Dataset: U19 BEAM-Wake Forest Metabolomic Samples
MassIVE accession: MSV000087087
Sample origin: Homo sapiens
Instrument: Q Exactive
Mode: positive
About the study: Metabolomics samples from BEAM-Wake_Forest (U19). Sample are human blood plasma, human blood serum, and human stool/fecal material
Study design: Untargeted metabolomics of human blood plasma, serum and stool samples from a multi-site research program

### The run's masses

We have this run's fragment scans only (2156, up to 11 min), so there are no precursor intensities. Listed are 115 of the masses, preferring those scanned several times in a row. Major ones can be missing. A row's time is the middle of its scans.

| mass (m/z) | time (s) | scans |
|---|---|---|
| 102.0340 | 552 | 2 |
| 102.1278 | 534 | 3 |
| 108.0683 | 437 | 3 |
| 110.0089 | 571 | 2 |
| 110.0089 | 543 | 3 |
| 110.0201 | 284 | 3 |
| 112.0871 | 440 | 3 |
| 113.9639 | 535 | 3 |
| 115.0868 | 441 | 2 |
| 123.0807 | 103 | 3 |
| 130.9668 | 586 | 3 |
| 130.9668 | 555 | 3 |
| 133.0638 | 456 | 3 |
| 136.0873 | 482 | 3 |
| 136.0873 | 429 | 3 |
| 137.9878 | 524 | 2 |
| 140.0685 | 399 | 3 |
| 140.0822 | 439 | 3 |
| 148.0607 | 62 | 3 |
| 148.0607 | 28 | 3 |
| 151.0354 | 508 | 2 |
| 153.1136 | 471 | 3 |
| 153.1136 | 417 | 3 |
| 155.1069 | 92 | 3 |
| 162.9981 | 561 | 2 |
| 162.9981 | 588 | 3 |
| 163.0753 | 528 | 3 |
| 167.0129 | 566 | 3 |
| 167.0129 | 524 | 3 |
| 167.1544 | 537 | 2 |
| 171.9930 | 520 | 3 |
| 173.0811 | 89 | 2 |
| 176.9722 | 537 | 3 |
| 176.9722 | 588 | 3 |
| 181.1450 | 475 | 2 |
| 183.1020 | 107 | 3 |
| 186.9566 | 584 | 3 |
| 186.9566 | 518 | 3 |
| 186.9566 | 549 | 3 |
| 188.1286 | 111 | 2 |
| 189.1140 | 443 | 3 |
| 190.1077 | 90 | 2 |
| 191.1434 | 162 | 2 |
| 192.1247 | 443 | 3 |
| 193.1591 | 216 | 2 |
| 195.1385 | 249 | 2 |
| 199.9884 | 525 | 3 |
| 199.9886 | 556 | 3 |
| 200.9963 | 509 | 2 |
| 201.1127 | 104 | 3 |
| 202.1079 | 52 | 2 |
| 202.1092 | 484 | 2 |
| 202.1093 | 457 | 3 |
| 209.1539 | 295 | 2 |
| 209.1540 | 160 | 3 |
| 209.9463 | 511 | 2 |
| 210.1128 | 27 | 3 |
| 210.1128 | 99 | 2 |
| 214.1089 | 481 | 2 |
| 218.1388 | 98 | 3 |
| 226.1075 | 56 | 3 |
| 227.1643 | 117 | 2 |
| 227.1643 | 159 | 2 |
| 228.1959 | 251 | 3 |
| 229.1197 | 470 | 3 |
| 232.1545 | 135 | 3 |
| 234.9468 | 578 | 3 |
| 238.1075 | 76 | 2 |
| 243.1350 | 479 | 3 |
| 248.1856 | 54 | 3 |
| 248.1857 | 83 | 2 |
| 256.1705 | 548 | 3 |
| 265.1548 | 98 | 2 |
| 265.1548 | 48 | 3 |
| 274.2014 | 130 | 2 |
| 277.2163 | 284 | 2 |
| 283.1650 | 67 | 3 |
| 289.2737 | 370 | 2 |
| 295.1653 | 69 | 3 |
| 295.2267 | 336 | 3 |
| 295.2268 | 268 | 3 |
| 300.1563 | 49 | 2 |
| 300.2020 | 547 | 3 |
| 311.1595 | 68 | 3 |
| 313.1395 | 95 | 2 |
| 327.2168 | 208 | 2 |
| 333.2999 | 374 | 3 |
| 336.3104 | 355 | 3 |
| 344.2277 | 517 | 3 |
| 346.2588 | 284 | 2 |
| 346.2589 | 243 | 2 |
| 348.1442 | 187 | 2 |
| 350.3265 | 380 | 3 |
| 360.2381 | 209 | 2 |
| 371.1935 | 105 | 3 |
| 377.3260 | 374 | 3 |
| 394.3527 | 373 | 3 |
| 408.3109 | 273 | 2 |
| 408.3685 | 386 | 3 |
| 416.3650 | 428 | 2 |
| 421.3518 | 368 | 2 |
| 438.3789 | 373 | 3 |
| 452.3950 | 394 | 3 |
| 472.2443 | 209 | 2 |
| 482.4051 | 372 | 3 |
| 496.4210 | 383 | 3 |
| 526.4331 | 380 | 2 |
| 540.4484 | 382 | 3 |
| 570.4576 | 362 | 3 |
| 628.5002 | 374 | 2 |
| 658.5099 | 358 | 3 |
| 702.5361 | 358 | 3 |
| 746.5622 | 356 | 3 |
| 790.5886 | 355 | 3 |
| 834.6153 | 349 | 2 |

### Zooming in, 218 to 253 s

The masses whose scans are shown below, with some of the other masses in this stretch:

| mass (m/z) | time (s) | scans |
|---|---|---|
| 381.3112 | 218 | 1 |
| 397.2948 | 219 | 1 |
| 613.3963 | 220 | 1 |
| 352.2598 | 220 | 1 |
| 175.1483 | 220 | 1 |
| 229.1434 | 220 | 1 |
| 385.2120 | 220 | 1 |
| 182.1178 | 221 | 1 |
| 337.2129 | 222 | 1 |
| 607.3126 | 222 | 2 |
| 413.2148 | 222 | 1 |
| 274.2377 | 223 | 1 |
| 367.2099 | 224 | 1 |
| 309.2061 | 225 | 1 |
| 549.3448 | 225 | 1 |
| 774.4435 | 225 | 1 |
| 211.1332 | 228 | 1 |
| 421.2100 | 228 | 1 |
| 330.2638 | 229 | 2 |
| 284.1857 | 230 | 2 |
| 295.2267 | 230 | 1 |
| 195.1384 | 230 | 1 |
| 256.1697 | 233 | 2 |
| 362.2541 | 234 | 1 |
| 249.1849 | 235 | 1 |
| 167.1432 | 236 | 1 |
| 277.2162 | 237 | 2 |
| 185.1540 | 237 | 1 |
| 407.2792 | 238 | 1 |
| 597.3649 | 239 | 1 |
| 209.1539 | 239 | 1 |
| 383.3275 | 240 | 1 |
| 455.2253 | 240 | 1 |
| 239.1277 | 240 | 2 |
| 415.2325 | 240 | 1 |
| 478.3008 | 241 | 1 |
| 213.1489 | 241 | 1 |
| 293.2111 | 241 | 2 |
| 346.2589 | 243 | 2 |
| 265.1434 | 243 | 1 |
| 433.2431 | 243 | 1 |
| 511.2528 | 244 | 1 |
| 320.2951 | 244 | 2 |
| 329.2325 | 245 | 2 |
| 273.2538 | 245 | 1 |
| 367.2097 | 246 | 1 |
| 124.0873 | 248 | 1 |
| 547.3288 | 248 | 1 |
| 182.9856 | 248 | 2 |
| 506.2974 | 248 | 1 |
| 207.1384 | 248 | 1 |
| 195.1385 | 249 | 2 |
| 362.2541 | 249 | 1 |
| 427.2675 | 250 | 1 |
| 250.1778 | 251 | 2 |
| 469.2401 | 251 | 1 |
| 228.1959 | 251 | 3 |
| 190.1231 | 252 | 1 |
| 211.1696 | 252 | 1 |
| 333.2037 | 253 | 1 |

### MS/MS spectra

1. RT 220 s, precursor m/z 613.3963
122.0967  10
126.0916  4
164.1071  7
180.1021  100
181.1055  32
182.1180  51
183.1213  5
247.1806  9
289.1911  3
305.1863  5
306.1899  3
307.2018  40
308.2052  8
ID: Fragments with one fitting formula: 164.1071 C10H14NO+, 122.0967 C8H12N+. Candidate ion formulas, none certain: C34H53N4O6+ 0.14. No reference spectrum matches.

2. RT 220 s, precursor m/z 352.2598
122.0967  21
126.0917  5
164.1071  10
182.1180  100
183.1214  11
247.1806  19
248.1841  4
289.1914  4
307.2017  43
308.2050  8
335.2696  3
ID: Best ion formula, uncertain: C19H34N3O3+.
Assigned peaks:
- 122.0967: C8H12N+
- 126.0917: C7H12NO+
- 164.1071: C10H14NO+
- 182.1180: C10H16NO2+
- 247.1806: C15H23N2O+
- 289.1914: C17H25N2O2+
- 307.2017: C17H27N2O3+ (loss of C2H7N)

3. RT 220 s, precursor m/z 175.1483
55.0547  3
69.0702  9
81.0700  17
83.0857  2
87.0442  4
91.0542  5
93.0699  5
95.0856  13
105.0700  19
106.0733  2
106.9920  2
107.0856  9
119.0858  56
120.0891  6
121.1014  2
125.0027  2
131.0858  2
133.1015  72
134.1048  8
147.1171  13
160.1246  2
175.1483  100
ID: The ion is C13H19+.
Assigned peaks:
- 55.0547: C4H7+
- 69.0702: C5H9+
- 81.0700: C6H9+ (loss of C7H10)
- 91.0542: C7H7+ (loss of C6H12)
- 93.0699: C7H9+ (loss of C6H10)
- 95.0856: C7H11+ (loss of C6H8)
- 105.0700: C8H9+ (loss of C5H10)
- 107.0856: C8H11+ (loss of C5H8)
- 119.0858: C9H11+ (loss of C4H8)
- 133.1015: C10H13+ (loss of C3H6)
- 147.1171: C11H15+ (loss of C2H4)
- 175.1483: C13H19+ (precursor)
Candidates for C13H20O [M+H-H2O]+, with the chance of each:
- 2,5,5-trimethyl-1,3,6,7-tetrahydronaphthalen-2-ol, CC1(O)CC=C2C(=CCCC2(C)C)C1 (0.12)
- CC1=CC2=CC(O)CC(C)(C)C2CC1 (in silico) (0.03)
- not listed (0.85)

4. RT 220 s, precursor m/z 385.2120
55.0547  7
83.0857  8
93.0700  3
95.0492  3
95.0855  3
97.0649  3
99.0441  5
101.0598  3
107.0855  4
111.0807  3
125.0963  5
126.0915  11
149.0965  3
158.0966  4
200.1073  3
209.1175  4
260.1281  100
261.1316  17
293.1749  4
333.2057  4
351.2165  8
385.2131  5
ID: Best ion formula, uncertain: C22H29N2O4+. This spectrum alone may not be enough to confirm it.
Assigned peaks:
- 55.0547: C4H7+
- 83.0857: C6H11+
- 99.0441: C5H7O2+
- 125.0963: C8H13O+
- 126.0915: C7H12NO+
- 260.1281: C15H18NO3+
- 293.1749: C17H25O4+ (loss of C5H4N2)
- 385.2131: C22H29N2O4+ (precursor)

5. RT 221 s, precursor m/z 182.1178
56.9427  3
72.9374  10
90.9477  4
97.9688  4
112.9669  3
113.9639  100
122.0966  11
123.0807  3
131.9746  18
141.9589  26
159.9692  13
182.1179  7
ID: Best ion formula, uncertain: C10H16NO2+. This spectrum alone may not be enough to confirm it. Some main peaks are unassigned, so the spectrum may be mixed.

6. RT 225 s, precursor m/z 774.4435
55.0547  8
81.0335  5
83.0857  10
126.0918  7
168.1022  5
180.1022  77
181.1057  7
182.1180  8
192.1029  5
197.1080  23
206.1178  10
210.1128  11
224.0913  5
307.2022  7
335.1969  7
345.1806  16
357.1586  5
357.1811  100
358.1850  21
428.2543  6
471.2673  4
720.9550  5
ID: Fragments with one fitting formula: 126.0918 C7H12NO+, 83.0857 C6H11+, 55.0547 C4H7+. No confident formula. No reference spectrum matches.

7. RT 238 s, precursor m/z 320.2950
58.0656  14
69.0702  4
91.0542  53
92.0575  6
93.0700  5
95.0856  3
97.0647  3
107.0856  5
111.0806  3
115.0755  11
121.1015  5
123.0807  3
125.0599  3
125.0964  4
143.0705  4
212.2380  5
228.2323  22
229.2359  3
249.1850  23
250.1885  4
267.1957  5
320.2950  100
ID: Likely benzyl-(12-hydroxydodecyl)-dimethylazanium, C[N+](C)(CCCCCCCCCCCCO)Cc1ccccc1 or a close isomer (C21H38NO, [M]+). Class: Benzene and substituted derivatives.
Assigned peaks:
- 58.0656: C3H8N+
- 69.0702: C5H9+
- 91.0542: C7H7+
- 93.0700: C7H9+
- 95.0856: C7H11+
- 97.0647: C6H9O+
- 107.0856: C8H11+
- 111.0806: C7H11O+
- 121.1015: C9H13+
- 123.0807: C8H11O+
- 125.0964: C8H13O+
- 212.2380: C14H30N+
- 228.2323: C14H30NO+ (loss of C7H8)
- 320.2950: C21H38NO+ (precursor)

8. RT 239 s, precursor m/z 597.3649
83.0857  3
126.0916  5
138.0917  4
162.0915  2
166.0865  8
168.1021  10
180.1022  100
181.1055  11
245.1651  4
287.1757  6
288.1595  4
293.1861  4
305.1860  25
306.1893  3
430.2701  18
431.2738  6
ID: Tentatively Stercobilinogen, CCC1C(=O)NC(Cc2[nH]c(Cc3[nH]c(CC4NC(=O)C(C)C4CC)c(C)c3CCC(=O)O)c(CCC(=O)O)c2C)C1C (C33H48N4O6, [M+H]+).
Assigned peaks:
- 126.0916: C7H12NO+
- 138.0917: C8H12NO+
- 166.0865: C9H12NO2+
- 168.1021: C9H14NO2+
- 180.1022: C10H14NO2+
- 245.1651: C15H21N2O+
- 287.1757: C17H23N2O2+
- 305.1860: C17H25N2O3+
- 430.2701: C24H36N3O4+
Candidates for C33H48N4O6 [M+H]+, with the chance of each:
- Stercobilinogen, CCC1C(=O)NC(Cc2[nH]c(Cc3[nH]c(CC4NC(=O)C(C)C4CC)c(C)c3CCC(=O)O)c(CCC(=O)O)c2C)C1C (0.60)
- not listed (0.40)

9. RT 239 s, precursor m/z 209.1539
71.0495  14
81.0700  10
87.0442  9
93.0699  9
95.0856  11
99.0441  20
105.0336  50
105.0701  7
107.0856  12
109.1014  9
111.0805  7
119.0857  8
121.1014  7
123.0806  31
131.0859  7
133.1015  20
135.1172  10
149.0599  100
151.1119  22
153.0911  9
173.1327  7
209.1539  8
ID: Ion C13H21O2+, likely [M+H]+ of C13H20O2; structure open.
Assigned peaks:
- 71.0495: C4H7O+
- 81.0700: C6H9+
- 87.0442: C4H7O2+
- 93.0699: C7H9+
- 95.0856: C7H11+
- 99.0441: C5H7O2+
- 105.0336: C7H5O+
- 105.0701: C8H9+
- 107.0856: C8H11+
- 109.1014: C8H13+
- 111.0805: C7H11O+ (loss of C6H10O)
- 119.0857: C9H11+ (loss of C4H10O2)
- 121.1014: C9H13+ (loss of C4H8O2)
- 123.0806: C8H11O+ (loss of C5H10O)
- 131.0859: C10H11+
- 133.1015: C10H13+ (loss of C3H8O2)
- 135.1172: C10H15+ (loss of C3H6O2)
- 151.1119: C10H15O+ (loss of C3H6O)
- 153.0911: C9H13O2+ (loss of C4H8)
- 173.1327: C13H17+ (loss of 2 H2O)
- 209.1539: C13H21O2+ (precursor)
Candidates for C13H20O2 [M+H]+, with the chance of each:
- CC(=O)C=CC12OC1(C)CCCC2(C)C (0.13)
- CC1=CC(=O)CC(C)(C)C1C=CC(C)O (0.06)
- not listed (0.81)

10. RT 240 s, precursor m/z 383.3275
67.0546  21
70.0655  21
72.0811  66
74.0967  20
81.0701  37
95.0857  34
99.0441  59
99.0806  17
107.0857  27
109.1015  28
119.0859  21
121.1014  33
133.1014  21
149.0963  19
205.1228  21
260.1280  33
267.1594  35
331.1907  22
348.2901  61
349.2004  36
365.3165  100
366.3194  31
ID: Ion C22H43N2O3+, likely [M+H]+ of C22H42N2O3; structure open.
Assigned peaks:
- 67.0546: C5H7+
- 70.0655: C4H8N+
- 72.0811: C4H10N+
- 74.0967: C4H12N+
- 81.0701: C6H9+
- 95.0857: C7H11+
- 99.0441: C5H7O2+
- 99.0806: C6H11O+
- 107.0857: C8H11+
- 109.1015: C8H13+
- 119.0859: C9H11+
- 121.1014: C9H13+
- 133.1014: C10H13+
- 149.0963: C10H13O+
- 205.1228: C13H17O2+
- 348.2901: C22H38NO2+ (loss of H2O + NH3)
- 365.3165: C22H41N2O2+ (loss of H2O)

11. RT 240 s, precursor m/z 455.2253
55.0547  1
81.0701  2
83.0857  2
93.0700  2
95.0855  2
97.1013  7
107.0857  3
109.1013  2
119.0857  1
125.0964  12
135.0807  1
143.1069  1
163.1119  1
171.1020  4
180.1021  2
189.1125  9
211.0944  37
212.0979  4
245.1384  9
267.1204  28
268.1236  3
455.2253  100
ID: Best ion formula, uncertain: C21H36NaO9+.
Assigned peaks:
- 81.0701: C6H9+
- 83.0857: C6H11+
- 93.0700: C7H9+
- 95.0855: C7H11+
- 97.1013: C7H13+
- 107.0857: C8H11+
- 109.1013: C8H13+
- 125.0964: C8H13O+
- 171.1020: C9H15O3+
- 189.1125: C9H17O4+
- 211.0944: C9H16NaO4+
- 245.1384: C12H21O5+
- 267.1204: C12H20NaO5+
- 455.2253: C21H36NaO9+ (precursor)

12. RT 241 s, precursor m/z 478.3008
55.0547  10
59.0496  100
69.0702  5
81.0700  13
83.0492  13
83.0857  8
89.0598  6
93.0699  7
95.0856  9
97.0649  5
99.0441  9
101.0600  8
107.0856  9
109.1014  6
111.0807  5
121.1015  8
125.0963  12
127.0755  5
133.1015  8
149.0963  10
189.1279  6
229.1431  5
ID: Ion C23H44NO9+, likely [M+NH4]+ of C23H40O9; structure open.
Assigned peaks:
- 55.0547: C4H7+
- 59.0496: C3H7O+
- 69.0702: C5H9+
- 81.0700: C6H9+
- 83.0492: C5H7O+
- 83.0857: C6H11+
- 89.0598: C4H9O2+
- 93.0699: C7H9+
- 95.0856: C7H11+
- 97.0649: C6H9O+
- 99.0441: C5H7O2+
- 101.0600: C5H9O2+
- 107.0856: C8H11+
- 109.1014: C8H13+
- 111.0807: C7H11O+
- 121.1015: C9H13+
- 125.0963: C8H13O+
- 127.0755: C7H11O2+
- 133.1015: C10H13+
- 149.0963: C10H13O+
- 189.1279: C13H17O+
- 229.1431: C12H21O4+

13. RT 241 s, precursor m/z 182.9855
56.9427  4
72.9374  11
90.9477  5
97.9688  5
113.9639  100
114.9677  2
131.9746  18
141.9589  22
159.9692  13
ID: Likely inorganic or metal-containing ion.

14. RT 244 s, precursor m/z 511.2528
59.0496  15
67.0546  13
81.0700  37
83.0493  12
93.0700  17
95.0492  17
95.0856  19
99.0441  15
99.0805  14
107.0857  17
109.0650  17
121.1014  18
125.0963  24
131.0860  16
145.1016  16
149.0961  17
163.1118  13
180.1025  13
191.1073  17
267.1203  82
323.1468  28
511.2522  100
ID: Fragments with one fitting formula: 163.1118 C11H15O+, 149.0961 C10H13O+, 145.1016 C11H13+, 131.0860 C10H11+, 125.0963 C8H13O+, 121.1014 C9H13+, 109.0650 C7H9O+, 107.0857 C8H11+, 99.0805 C6H11O+, 99.0441 C5H7O2+, 95.0856 C7H11+, 95.0492 C6H7O+, 93.0700 C7H9+, 83.0493 C5H7O+, 81.0700 C6H9+, 67.0546 C5H7+, 59.0496 C3H7O+. Candidate ion formulas, none certain: C25H36N4NaO6+ 0.19. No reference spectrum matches.

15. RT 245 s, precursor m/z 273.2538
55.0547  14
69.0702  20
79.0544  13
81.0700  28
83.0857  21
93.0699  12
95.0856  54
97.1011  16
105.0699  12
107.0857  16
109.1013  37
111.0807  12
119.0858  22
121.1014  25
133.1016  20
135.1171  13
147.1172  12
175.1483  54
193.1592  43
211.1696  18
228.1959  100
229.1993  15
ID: Precursor loses C2H7N to 228.1959. Fragments with one fitting formula: 109.1013 C8H13+, 97.1011 C7H13+, 95.0856 C7H11+, 83.0857 C6H11+, 81.0700 C6H9+, 69.0702 C5H9+, 55.0547 C4H7+. Candidate ion formulas, none certain: C15H33N2O2+ 0.32. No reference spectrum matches.

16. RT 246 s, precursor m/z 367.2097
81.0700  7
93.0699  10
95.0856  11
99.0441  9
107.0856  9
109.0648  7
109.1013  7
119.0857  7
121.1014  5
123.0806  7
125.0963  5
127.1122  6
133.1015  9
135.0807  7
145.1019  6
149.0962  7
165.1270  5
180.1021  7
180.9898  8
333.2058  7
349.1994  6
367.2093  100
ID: Ion C18H32NaO6+, likely [M+Na]+ of C18H32O6; structure open. This ion alone may not settle the call.
Assigned peaks:
- 81.0700: C6H9+
- 93.0699: C7H9+
- 95.0856: C7H11+
- 99.0441: C5H7O2+
- 107.0856: C8H11+
- 109.0648: C7H9O+
- 109.1013: C8H13+
- 119.0857: C9H11+
- 121.1014: C9H13+
- 123.0806: C8H11O+
- 125.0963: C8H13O+
- 127.1122: C8H15O+
- 133.1015: C10H13+
- 135.0807: C9H11O+
- 145.1019: C11H13+
- 149.0962: C10H13O+
- 165.1270: C11H17O+
- 349.1994: C18H30NaO5+ (loss of H2O)
- 367.2093: C18H32NaO6+ (precursor)

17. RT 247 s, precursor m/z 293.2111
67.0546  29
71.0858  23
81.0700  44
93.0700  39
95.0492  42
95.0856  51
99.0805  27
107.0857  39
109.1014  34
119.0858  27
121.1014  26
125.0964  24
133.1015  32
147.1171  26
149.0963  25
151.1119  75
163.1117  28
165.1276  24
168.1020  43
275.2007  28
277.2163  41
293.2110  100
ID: The ion is C18H29O3+. Class: Fatty Acyls.
Assigned peaks:
- 67.0546: C5H7+
- 71.0858: C5H11+
- 81.0700: C6H9+
- 93.0700: C7H9+
- 95.0492: C6H7O+
- 95.0856: C7H11+
- 99.0805: C6H11O+
- 107.0857: C8H11+
- 109.1014: C8H13+
- 119.0858: C9H11+
- 121.1014: C9H13+
- 125.0964: C8H13O+
- 133.1015: C10H13+
- 147.1171: C11H15+
- 149.0963: C10H13O+
- 151.1119: C10H15O+
- 163.1117: C11H15O+
- 165.1276: C11H17O+
- 275.2007: C18H27O2+ (loss of H2O)
- 293.2110: C18H29O3+ (precursor)

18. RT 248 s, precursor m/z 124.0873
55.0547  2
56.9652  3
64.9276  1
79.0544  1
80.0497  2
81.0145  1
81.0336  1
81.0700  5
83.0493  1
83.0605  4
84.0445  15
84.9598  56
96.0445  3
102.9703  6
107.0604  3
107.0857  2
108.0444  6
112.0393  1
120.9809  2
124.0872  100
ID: The ion is C6H10N3+. Possibly formed in the source.

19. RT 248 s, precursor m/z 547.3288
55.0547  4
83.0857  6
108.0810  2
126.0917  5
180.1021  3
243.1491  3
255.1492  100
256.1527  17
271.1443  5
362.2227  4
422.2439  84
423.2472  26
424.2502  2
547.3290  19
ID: Ion C32H43N4O4+, likely [M+H]+ of C32H42N4O4; structure open.
Assigned peaks:
- 55.0547: C4H7+
- 83.0857: C6H11+
- 126.0917: C7H12NO+
- 255.1492: C16H19N2O+
- 271.1443: C16H19N2O2+
- 362.2227: C23H28N3O+
- 422.2439: C25H32N3O3+
- 547.3290: C32H43N4O4+ (precursor)

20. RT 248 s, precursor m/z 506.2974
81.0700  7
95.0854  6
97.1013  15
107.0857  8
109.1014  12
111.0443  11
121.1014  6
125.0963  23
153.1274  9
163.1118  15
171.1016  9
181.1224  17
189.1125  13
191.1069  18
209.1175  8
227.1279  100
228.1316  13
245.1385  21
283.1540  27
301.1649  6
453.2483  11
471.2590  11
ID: Ion C24H44NO10+, likely [M+NH4]+ of C24H40O10; structure open.
Assigned peaks:
- 81.0700: C6H9+
- 95.0854: C7H11+
- 97.1013: C7H13+
- 107.0857: C8H11+
- 109.1014: C8H13+
- 111.0443: C6H7O2+
- 121.1014: C9H13+
- 125.0963: C8H13O+
- 153.1274: C10H17O+
- 163.1118: C11H15O+
- 171.1016: C9H15O3+
- 181.1224: C11H17O2+
- 189.1125: C9H17O4+
- 191.1069: C12H15O2+
- 209.1175: C12H17O3+
- 227.1279: C12H19O4+
- 245.1385: C12H21O5+
- 283.1540: C15H23O5+
- 301.1649: C15H25O6+
- 453.2483: C24H37O8+ (loss of 2 H2O + NH3)
- 471.2590: C24H39O9+ (loss of H2O + NH3)

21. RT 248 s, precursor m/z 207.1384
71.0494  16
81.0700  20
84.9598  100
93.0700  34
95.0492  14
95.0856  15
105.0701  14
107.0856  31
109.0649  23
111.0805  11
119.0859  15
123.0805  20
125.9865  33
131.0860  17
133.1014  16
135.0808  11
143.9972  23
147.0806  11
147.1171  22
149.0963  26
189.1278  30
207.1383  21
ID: Ion C13H19O2+, likely [M+H]+ of C13H18O2; structure open.
Assigned peaks:
- 71.0494: C4H7O+
- 81.0700: C6H9+
- 93.0700: C7H9+
- 95.0492: C6H7O+
- 95.0856: C7H11+
- 105.0701: C8H9+
- 107.0856: C8H11+
- 109.0649: C7H9O+ (loss of C6H10O)
- 111.0805: C7H11O+ (loss of C6H8O)
- 119.0859: C9H11+ (loss of C4H8O2)
- 123.0805: C8H11O+ (loss of C5H8O)
- 131.0860: C10H11+ (loss of C3H8O2)
- 133.1014: C10H13+ (loss of C3H6O2)
- 135.0808: C9H11O+ (loss of C4H8O)
- 147.0806: C10H11O+ (loss of C3H8O)
- 147.1171: C11H15+ (loss of C2H4O2)
- 149.0963: C10H13O+ (loss of C3H6O)
- 189.1278: C13H17O+ (loss of H2O)
- 207.1383: C13H19O2+ (precursor)
Candidates for C13H18O2 [M+H]+, with the chance of each:
- 4-Oxo-b-ionone, CC(=O)C=CC1=C(C)C(=O)CCC1(C)C (0.07)
- 3,5,5-trimethyl-4-[(E)-3-oxobut-1-enyl]cyclohex-2-en-1-one, CC(=O)C=CC1C(C)=CC(=O)CC1(C)C (0.04)
- not listed (0.89)

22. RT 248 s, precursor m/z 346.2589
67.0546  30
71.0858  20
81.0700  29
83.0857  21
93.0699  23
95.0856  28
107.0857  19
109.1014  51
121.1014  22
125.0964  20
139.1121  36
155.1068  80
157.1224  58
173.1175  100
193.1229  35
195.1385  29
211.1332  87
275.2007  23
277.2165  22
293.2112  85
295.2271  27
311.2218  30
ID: Ion C18H36NO5+, likely [M+NH4]+ of C18H32O5; structure open.
Assigned peaks:
- 67.0546: C5H7+
- 71.0858: C5H11+
- 81.0700: C6H9+
- 83.0857: C6H11+
- 93.0699: C7H9+
- 95.0856: C7H11+
- 107.0857: C8H11+
- 109.1014: C8H13+
- 121.1014: C9H13+
- 125.0964: C8H13O+
- 139.1121: C9H15O+
- 155.1068: C9H15O2+
- 157.1224: C9H17O2+
- 173.1175: C9H17O3+
- 275.2007: C18H27O2+
- 293.2112: C18H29O3+ (loss of 2 H2O + NH3)
- 311.2218: C18H31O4+ (loss of H2O + NH3)

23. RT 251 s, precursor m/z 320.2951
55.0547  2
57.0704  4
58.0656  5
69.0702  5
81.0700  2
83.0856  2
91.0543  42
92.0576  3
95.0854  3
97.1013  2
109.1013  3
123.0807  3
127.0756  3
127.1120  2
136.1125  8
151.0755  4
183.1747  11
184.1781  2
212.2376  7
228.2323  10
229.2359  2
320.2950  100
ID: The ion is C21H38NO+.
Assigned peaks:
- 55.0547: C4H7+
- 57.0704: C4H9+
- 58.0656: C3H8N+
- 69.0702: C5H9+
- 81.0700: C6H9+
- 83.0856: C6H11+
- 91.0543: C7H7+
- 95.0854: C7H11+
- 97.1013: C7H13+
- 109.1013: C8H13+
- 123.0807: C8H11O+
- 127.1120: C8H15O+
- 136.1125: C9H14N+
- 183.1747: C12H23O+
- 212.2376: C14H30N+
- 228.2323: C14H30NO+ (loss of C7H8)
- 320.2950: C21H38NO+ (precursor)

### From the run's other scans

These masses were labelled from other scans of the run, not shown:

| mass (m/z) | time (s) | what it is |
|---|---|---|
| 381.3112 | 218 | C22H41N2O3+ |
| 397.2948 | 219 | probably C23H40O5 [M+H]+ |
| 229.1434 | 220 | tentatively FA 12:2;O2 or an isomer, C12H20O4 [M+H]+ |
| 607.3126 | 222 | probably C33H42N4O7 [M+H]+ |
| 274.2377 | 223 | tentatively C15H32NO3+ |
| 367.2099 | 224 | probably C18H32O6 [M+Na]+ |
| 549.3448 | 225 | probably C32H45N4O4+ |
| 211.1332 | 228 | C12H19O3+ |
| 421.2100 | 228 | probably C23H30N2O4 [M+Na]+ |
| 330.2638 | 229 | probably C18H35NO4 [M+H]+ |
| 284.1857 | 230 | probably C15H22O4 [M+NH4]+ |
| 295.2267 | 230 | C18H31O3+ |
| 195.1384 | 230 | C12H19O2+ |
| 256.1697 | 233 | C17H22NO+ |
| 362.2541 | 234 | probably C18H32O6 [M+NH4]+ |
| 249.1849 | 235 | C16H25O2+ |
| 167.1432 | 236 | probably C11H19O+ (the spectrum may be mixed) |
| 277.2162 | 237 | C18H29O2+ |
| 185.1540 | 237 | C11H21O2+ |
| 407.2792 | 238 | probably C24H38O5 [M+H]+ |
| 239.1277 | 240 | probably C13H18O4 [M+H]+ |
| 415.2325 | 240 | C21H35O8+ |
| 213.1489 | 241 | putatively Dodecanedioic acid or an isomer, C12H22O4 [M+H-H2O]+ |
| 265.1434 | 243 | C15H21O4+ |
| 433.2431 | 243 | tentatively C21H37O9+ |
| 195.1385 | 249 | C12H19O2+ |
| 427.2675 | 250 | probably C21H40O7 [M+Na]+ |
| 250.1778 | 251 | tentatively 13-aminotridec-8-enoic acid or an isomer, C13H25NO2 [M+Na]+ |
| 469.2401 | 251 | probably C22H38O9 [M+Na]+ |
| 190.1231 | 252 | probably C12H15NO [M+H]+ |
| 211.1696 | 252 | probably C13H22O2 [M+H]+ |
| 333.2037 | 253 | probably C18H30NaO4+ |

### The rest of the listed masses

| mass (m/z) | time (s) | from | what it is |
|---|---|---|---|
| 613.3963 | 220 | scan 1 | unassigned |
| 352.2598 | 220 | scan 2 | tentatively C19H34N3O3+ |
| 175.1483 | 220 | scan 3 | C13H19+ |
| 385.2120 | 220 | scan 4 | tentatively C22H29N2O4+ |
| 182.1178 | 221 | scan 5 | tentatively C10H16NO2+ (the spectrum may be mixed) |
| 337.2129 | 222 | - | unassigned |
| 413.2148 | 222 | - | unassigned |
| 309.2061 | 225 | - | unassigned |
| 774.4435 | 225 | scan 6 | unassigned |
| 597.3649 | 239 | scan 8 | tentatively Stercobilinogen, C33H48N4O6 [M+H]+ |
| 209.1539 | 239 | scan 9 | probably C13H20O2 [M+H]+ |
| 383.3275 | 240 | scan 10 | probably C22H42N2O3 [M+H]+ |
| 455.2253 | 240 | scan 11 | tentatively C21H36NaO9+ |
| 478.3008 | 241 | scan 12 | probably C23H40O9 [M+NH4]+ |
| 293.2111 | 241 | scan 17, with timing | probably [M+H-2H2O]+ of the molecule that gives 346.2589 (C18H32O5) |
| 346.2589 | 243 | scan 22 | probably C18H32O5 [M+NH4]+ |
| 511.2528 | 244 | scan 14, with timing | probably [M+Na]+ of the molecule that gives 506.2974 (C24H40O10) |
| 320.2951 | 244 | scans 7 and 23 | likely benzyl-(12-hydroxydodecyl)-dimethylazanium or an isomer, C21H38NO [M]+, usually a lab contaminant |
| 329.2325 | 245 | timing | probably [M+H]+ of the molecule that gives 346.2589 (C18H32O5) |
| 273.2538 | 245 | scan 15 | unassigned |
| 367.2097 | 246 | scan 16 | probably C18H32O6 [M+Na]+ |
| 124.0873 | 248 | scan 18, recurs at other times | probably C6H10N3+ (perhaps background, or a peak's tail) |
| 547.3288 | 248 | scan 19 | probably C32H42N4O4 [M+H]+ |
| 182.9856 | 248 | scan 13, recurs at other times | probably an inorganic or metal-containing ion (perhaps background, or a peak's tail) |
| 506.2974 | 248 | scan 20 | probably C24H40O10 [M+NH4]+ |
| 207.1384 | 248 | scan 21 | probably C13H18O2 [M+H]+ |
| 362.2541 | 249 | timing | probably [M+NH4]+ of the molecule that gives 367.2097 (C18H32O6) |
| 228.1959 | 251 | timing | probably [M+H]+ of the molecule that gives 250.1778 (tentatively 13-aminotridec-8-enoic acid or an isomer) |

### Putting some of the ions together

- At 243 s, 3 masses probably come from one molecule, C18H32O5: 346.2589 [M+NH4]+, 329.2325 [M+H]+ and 293.2111 [M+H-2H2O]+.
- At 246 s, 2 masses probably come from one molecule, C18H32O6: 367.2097 [M+Na]+ and 362.2541 [M+NH4]+.
- At 248 s, 2 masses probably come from one molecule, C24H40O10: 506.2974 [M+NH4]+ and 511.2528 [M+Na]+.
- At 251 s, 2 masses probably come from one molecule, tentatively 13-aminotridec-8-enoic acid or an isomer (C13H25NO2): 250.1778 [M+Na]+ and 228.1959 [M+H]+.